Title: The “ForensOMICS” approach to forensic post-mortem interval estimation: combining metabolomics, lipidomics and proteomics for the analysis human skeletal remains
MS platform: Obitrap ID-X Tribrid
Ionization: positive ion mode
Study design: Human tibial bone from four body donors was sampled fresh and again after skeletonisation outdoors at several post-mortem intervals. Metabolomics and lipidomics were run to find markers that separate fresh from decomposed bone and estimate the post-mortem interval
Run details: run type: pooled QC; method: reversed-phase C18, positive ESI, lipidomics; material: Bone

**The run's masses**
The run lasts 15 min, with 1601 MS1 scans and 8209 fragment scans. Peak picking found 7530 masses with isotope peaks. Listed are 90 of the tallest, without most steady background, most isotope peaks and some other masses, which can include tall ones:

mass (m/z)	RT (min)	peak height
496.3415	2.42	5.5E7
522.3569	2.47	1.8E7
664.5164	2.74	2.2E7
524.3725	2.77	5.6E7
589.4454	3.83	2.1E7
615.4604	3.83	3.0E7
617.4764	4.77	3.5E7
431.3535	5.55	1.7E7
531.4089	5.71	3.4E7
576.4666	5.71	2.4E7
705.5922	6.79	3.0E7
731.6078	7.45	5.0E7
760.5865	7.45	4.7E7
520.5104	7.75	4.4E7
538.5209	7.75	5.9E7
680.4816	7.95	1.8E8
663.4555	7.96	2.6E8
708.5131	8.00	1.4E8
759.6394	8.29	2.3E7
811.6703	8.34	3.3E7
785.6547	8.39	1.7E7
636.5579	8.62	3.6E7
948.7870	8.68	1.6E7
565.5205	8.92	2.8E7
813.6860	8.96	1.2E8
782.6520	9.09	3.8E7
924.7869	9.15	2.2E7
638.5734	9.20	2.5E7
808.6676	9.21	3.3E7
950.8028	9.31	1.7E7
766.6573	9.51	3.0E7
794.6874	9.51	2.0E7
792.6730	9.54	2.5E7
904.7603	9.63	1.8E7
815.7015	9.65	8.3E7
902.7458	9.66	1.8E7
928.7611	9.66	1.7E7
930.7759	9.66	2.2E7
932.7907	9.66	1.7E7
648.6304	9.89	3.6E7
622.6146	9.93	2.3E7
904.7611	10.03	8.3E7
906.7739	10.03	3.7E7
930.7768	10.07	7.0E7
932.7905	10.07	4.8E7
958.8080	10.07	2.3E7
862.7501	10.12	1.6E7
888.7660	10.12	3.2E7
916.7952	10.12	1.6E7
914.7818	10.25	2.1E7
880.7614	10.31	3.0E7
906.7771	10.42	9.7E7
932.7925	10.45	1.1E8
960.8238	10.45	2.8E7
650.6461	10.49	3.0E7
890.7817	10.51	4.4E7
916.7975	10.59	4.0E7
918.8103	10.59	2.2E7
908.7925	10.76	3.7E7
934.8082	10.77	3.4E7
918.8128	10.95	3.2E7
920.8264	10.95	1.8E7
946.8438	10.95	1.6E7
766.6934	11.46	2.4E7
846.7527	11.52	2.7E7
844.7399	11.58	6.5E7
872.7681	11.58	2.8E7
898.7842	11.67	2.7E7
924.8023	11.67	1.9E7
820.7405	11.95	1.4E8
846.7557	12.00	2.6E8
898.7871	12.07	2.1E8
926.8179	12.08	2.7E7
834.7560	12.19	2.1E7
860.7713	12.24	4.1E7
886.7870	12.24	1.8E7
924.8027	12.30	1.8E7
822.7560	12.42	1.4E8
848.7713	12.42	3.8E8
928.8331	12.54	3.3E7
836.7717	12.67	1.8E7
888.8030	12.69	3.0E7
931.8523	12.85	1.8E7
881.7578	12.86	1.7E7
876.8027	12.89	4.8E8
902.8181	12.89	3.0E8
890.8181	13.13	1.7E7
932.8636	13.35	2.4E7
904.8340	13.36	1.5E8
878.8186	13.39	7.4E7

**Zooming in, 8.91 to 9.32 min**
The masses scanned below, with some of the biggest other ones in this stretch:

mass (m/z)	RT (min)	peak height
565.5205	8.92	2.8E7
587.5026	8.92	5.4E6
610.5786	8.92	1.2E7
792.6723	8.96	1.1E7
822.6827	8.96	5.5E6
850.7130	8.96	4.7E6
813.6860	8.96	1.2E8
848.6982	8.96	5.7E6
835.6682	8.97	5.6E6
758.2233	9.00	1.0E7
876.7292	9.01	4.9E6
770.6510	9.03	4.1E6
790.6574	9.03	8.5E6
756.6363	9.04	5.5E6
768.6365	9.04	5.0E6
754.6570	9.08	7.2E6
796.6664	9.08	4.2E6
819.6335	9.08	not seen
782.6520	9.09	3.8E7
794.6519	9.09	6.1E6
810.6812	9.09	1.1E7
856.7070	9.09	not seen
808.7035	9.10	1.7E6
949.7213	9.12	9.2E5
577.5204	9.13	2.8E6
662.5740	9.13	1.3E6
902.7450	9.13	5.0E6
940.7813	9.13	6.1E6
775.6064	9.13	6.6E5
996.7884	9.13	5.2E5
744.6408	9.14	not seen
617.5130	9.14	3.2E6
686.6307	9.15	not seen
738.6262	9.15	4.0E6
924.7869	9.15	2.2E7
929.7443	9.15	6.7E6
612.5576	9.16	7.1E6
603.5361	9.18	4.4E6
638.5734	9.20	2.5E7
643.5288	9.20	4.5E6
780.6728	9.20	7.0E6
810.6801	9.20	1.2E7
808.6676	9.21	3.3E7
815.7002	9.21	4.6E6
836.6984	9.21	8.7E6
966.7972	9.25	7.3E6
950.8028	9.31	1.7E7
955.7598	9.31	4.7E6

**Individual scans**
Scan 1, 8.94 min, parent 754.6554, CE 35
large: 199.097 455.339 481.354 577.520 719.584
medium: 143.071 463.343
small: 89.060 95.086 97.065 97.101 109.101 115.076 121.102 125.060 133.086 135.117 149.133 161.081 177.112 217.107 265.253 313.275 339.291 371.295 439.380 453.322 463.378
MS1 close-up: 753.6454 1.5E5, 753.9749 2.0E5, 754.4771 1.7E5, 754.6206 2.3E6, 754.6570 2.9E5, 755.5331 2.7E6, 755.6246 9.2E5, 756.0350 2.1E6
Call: Best ion formula, uncertain: C45H88NO7+. Confidence 0.58. The spectrum may be mixed.
Peak formulas, by exact mass: 95.086 C7H11+; 97.065 C6H9O+; 109.101 C8H13+; 125.060 C7H9O2+; 143.071 C7H11O3+; 161.081 C7H13O4+; 199.097 C10H15O4+; 313.275 C19H37O3+; 439.380 C27H51O4+; 455.339 C26H47O6+; 577.520 C37H69O4+ loss of C8H19NO3

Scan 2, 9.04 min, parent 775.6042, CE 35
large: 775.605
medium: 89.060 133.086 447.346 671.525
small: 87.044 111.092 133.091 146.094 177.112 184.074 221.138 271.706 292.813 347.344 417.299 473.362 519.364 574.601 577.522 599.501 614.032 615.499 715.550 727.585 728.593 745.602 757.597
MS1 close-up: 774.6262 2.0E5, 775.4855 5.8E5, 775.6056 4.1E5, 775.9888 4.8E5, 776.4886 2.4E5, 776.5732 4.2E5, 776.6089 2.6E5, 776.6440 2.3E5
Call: By mass alone: 111.092 C6H11N2+, 89.060 C4H9O2+, 87.044 C4H7O2+. Often a marker: 89.060 (polyethylene glycol unit); isomers are possible. The spectrum may be mixed.

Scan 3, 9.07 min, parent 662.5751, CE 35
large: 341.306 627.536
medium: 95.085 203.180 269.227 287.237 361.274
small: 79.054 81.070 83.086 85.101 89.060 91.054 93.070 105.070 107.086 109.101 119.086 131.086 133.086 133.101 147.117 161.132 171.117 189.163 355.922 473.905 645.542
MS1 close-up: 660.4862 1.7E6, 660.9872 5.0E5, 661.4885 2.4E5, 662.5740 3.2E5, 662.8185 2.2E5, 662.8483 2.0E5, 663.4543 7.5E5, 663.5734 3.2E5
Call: C41H72O5, [M+NH4]+: DG 18:0_20:4 or an isomer (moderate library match). Double-bond positions are not determined.
Peak formulas, by exact mass: 79.054 C6H7+; 81.070 C6H9+; 85.101 C6H13+; 91.054 C7H7+; 93.070 C7H9+; 95.085 C7H11+; 105.070 C8H9+; 109.101 C8H13+; 119.086 C9H11+; 131.086 C10H11+; 147.117 C11H15+; 161.132 C12H17+; 171.117 C13H15+; 189.163 C14H21+; 203.180 C15H23+; 269.227 C20H29+; 287.237 C20H31O+; 341.306 C21H41O3+; 361.274 C23H37O3+; 627.536 C41H71O4+ loss of H2O + NH3

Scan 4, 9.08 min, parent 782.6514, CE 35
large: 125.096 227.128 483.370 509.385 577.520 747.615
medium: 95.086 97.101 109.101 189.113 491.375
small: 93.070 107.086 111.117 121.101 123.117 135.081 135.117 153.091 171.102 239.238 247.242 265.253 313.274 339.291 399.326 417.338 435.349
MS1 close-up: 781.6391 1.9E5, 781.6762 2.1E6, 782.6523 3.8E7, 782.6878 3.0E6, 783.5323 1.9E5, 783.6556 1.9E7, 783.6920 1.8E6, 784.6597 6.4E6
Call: Best ion formula, uncertain: C46H88NO8+.
Peak formulas, by exact mass: 93.070 C7H9+; 95.086 C7H11+; 97.101 C7H13+; 107.086 C8H11+; 109.101 C8H13+; 121.101 C9H13+; 125.096 C8H13O+; 135.117 C10H15+; 153.091 C9H13O2+; 171.102 C9H15O3+; 189.113 C9H17O4+; 227.128 C12H19O4+; 265.253 C18H33O+; 313.274 C19H37O3+; 339.291 C21H39O3+; 417.338 C27H45O3+; 483.370 C28H51O6+; 509.385 C30H53O6+; 577.520 C37H69O4+; 747.615 C46H83O7+ loss of H2O + NH3

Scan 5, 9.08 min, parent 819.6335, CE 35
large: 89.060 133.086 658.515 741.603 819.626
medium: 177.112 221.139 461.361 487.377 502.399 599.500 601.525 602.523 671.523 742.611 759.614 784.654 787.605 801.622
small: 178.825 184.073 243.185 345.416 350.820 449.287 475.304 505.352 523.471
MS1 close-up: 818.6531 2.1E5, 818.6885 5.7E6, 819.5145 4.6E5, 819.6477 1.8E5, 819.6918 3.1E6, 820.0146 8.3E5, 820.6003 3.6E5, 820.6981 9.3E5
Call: Precursor loses H2O to 801.622, CH4O to 787.605. By mass alone: 89.060 C4H9O2+. Often a marker: 89.060 (polyethylene glycol unit); isomers are possible.

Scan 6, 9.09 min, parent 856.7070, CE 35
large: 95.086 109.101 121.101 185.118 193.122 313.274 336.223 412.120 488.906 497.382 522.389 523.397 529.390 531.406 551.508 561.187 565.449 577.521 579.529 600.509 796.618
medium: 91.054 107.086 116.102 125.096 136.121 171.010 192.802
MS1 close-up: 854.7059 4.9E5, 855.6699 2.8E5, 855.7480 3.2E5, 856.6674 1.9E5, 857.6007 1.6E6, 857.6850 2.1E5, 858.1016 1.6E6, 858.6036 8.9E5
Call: By mass alone: 125.096 C8H13O+, 121.101 C9H13+, 109.101 C8H13+, 107.086 C8H11+, 95.086 C7H11+, 91.054 C7H7+. Often a marker: 91.054 (benzyl or tropylium); isomers are possible.

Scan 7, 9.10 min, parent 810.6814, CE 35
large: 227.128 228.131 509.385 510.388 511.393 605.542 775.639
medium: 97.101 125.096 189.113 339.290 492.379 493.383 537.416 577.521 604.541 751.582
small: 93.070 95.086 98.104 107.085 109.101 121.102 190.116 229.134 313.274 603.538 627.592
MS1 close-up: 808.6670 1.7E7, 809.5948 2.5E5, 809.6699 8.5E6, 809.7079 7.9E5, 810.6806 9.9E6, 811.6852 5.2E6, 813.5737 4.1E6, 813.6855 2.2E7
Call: Best ion formula, uncertain: C48H92NO8+.

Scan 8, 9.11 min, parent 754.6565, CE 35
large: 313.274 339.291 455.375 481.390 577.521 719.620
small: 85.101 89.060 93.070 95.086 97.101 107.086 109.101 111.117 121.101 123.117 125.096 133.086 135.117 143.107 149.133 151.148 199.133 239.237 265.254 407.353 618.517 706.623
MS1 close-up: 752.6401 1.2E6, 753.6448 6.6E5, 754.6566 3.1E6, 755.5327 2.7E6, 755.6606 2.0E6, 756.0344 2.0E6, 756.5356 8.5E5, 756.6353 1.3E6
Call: Best ion formula, uncertain: C45H88NO7+.
Peak formulas, by exact mass: 95.086 C7H11+; 97.101 C7H13+; 109.101 C8H13+; 125.096 C8H13O+; 313.274 C19H37O3+; 339.291 C21H39O3+; 455.375 C27H51O5+; 481.390 C29H53O5+; 577.521 C37H69O4+ loss of C8H19NO3; 719.620 C45H83O6+ loss of H2O + NH3

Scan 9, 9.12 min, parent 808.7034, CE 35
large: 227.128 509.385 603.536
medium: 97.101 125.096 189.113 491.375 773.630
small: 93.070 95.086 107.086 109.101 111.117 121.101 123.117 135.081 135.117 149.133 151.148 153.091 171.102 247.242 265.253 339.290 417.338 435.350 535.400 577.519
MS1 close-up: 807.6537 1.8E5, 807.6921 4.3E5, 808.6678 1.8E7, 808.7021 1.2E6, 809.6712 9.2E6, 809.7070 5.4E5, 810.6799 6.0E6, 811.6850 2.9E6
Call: Best ion formula, uncertain: C49H94NO7+. The spectrum may be mixed.
Peak formulas, by exact mass: 95.086 C7H11+; 97.101 C7H13+; 107.086 C8H11+; 109.101 C8H13+; 121.101 C9H13+; 125.096 C8H13O+; 135.117 C10H15+; 171.102 C9H15O3+; 189.113 C9H17O4+; 227.128 C12H19O4+; 265.253 C18H33O+; 339.290 C21H39O3+; 417.338 C27H45O3+; 509.385 C30H53O6+; 603.536 C39H71O4+

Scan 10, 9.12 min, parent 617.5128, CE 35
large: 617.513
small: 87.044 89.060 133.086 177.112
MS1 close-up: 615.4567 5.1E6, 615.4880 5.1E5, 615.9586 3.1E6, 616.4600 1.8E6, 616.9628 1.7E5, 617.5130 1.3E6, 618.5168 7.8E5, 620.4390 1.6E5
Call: Best ion formula, uncertain: C37H70NaO5+.
Peak formulas, by exact mass: 87.044 C4H7O2+; 617.513 C37H70NaO5+ precursor

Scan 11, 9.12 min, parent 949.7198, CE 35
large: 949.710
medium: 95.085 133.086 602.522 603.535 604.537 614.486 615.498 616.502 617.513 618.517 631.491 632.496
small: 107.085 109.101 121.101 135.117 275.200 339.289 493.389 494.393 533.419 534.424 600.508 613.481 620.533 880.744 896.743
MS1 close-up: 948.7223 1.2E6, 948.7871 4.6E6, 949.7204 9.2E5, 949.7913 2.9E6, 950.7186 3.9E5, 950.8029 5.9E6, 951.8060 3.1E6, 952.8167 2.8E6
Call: By mass alone: 135.117 C10H15+, 121.101 C9H13+, 109.101 C8H13+, 107.085 C8H11+, 95.085 C7H11+. The spectrum may be mixed.

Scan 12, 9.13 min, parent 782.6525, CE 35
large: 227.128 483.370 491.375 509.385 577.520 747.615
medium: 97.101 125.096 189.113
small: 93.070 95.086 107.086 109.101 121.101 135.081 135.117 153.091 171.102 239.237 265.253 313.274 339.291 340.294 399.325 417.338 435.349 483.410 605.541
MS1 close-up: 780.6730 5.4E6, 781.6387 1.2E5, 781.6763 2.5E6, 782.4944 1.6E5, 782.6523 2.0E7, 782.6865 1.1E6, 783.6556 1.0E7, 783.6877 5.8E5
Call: Best ion formula, uncertain: C46H88NO8+.
Peak formulas, by exact mass: 95.086 C7H11+; 97.101 C7H13+; 107.086 C8H11+; 109.101 C8H13+; 125.096 C8H13O+; 189.113 C9H17O4+; 227.128 C12H19O4+; 265.253 C18H33O+; 313.274 C19H37O3+; 483.370 C28H51O6+; 509.385 C30H53O6+; 577.520 C37H69O4+; 747.615 C46H83O7+ loss of H2O + NH3

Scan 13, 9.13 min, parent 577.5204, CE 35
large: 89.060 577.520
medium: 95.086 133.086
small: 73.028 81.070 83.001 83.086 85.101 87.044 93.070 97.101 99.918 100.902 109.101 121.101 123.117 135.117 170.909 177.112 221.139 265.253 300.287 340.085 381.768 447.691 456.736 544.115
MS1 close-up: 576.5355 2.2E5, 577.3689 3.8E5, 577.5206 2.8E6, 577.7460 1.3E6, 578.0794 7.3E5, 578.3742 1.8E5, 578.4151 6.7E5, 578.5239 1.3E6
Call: Ion C37H69O4+, likely [M+H-H2O]+ of C37H70O5; structure open. Confidence 0.73.
Peak formulas, by exact mass: 73.028 C3H5O2+; 81.070 C6H9+; 83.086 C6H11+; 85.101 C6H13+; 87.044 C4H7O2+; 93.070 C7H9+; 95.086 C7H11+; 97.101 C7H13+; 109.101 C8H13+; 121.101 C9H13+; 123.117 C9H15+; 135.117 C10H15+; 265.253 C18H33O+; 577.520 C37H69O4+ precursor

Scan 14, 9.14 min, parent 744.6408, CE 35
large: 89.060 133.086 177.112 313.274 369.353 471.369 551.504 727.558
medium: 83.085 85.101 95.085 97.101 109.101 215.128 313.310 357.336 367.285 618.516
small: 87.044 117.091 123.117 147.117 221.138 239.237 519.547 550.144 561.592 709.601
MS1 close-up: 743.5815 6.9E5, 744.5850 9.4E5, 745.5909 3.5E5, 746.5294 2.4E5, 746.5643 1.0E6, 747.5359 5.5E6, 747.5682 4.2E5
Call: By mass alone: 147.117 C11H15+, 123.117 C9H15+, 117.091 C6H13O2+, 109.101 C8H13+, 97.101 C7H13+, 95.085 C7H11+, 89.060 C4H9O2+, 87.044 C4H7O2+, 85.101 C6H13+, 83.085 C6H11+. Often a marker: 89.060 (polyethylene glycol unit); isomers are possible.

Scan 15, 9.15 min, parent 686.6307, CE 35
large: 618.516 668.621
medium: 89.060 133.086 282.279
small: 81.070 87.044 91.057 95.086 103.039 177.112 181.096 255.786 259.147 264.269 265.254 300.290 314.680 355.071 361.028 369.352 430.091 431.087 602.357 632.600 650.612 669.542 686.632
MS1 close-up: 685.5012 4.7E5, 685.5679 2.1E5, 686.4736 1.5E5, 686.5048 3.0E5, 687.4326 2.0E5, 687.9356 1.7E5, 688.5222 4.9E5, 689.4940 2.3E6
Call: Composition C41H84NO6+; not identified further. A better scan would help confirm this.

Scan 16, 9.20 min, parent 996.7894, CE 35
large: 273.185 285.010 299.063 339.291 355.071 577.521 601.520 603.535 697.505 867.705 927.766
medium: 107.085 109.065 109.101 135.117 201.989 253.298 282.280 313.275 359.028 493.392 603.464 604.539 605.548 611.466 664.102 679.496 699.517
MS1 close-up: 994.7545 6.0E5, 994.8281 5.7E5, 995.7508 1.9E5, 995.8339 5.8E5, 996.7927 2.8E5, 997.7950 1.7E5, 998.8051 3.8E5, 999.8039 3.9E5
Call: By mass alone: 135.117 C10H15+, 109.101 C8H13+, 109.065 C7H9O+, 107.085 C8H11+.

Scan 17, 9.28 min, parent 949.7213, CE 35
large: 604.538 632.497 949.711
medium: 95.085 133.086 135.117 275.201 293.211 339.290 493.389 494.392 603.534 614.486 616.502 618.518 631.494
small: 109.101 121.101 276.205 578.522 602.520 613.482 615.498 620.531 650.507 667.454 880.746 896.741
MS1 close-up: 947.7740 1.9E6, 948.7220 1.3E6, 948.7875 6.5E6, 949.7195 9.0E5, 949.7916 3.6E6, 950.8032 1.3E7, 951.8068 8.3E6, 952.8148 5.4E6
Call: By mass alone: 135.117 C10H15+, 121.101 C9H13+, 109.101 C8H13+, 95.085 C7H11+. The spectrum may be mixed.

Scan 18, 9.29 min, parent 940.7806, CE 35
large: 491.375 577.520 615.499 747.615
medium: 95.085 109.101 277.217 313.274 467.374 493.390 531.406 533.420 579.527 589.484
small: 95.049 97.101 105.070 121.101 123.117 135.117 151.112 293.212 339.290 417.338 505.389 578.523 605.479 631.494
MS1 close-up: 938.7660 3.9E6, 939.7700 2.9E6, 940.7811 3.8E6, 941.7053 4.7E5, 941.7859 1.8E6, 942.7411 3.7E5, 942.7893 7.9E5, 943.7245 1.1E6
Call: Best ion formula, uncertain: C55H106NO10+. This ion alone may not settle the call. Confidence 0.70.
Peak formulas, by exact mass: 95.049 C6H7O+; 95.085 C7H11+; 97.101 C7H13+; 105.070 C8H9+; 109.101 C8H13+; 121.101 C9H13+; 123.117 C9H15+; 135.117 C10H15+; 151.112 C10H15O+; 277.217 C18H29O2+; 293.212 C18H29O3+; 313.274 C19H37O3+; 339.290 C21H39O3+; 417.338 C27H45O3+; 467.374 C28H51O5+; 491.375 C30H51O5+; 493.390 C30H53O5+; 505.389 C31H53O5+; 577.520 C37H69O4+

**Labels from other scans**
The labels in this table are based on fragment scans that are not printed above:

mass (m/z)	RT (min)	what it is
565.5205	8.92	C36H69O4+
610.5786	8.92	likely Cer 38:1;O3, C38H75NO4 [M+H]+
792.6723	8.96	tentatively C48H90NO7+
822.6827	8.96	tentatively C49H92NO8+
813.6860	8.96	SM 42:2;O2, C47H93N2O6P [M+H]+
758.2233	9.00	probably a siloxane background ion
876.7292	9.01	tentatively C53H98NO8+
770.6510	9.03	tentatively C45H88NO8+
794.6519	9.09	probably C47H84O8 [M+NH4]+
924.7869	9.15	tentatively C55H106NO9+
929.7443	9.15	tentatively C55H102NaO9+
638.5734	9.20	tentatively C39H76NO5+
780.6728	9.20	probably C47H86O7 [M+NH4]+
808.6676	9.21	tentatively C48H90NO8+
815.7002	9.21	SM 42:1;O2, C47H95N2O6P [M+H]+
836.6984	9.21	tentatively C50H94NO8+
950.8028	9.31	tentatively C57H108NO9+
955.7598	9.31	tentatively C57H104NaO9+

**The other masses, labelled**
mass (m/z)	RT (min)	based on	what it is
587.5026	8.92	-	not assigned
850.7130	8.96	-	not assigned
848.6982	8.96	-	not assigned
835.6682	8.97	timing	probably [M+Na]+ of the molecule that gives 813.6860 (SM 42:2;O2)
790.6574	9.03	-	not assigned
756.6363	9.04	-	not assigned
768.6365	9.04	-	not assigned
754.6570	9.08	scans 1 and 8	tentatively C45H88NO7+ (the spectrum may be mixed)
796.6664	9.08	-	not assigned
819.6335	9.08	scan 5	not assigned
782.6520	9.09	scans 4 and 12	tentatively C46H88NO8+
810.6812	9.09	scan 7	tentatively C48H92NO8+
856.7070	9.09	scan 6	not assigned
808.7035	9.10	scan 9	tentatively C49H94NO7+ (the spectrum may be mixed)
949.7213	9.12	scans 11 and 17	not assigned
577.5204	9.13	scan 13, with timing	C37H69O4+, probably an in-source fragment of the molecule that gives 940.7813 (tentatively C55H106NO10+)
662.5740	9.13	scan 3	tentatively DG 18:0_20:4 or an isomer, C41H72O5 [M+NH4]+
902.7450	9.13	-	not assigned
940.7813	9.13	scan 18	tentatively C55H106NO10+
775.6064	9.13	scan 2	not assigned
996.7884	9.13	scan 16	not assigned
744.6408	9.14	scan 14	not assigned
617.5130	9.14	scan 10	tentatively C37H70NaO5+
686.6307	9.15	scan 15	probably C41H84NO6+ (not in the survey scan, so doubtful)
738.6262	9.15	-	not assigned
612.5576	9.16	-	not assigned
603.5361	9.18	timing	probably [M+H-H2O]+ of the molecule that gives 638.5734 (tentatively C39H72O5)
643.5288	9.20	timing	probably [M+Na]+ of the molecule that gives 638.5734 (tentatively C39H72O5)
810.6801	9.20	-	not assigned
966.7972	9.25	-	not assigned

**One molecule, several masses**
- At 8.96 min, 2 masses probably come from one molecule, SM 42:2;O2 (C47H93N2O6P): 813.6860 [M+H]+ and 835.6682 [M+Na]+.
- At 9.20 min, 3 masses probably come from one molecule, C39H72O5: 638.5734 [M+NH4]+, 643.5288 [M+Na]+ and 603.5361 [M+H-H2O]+.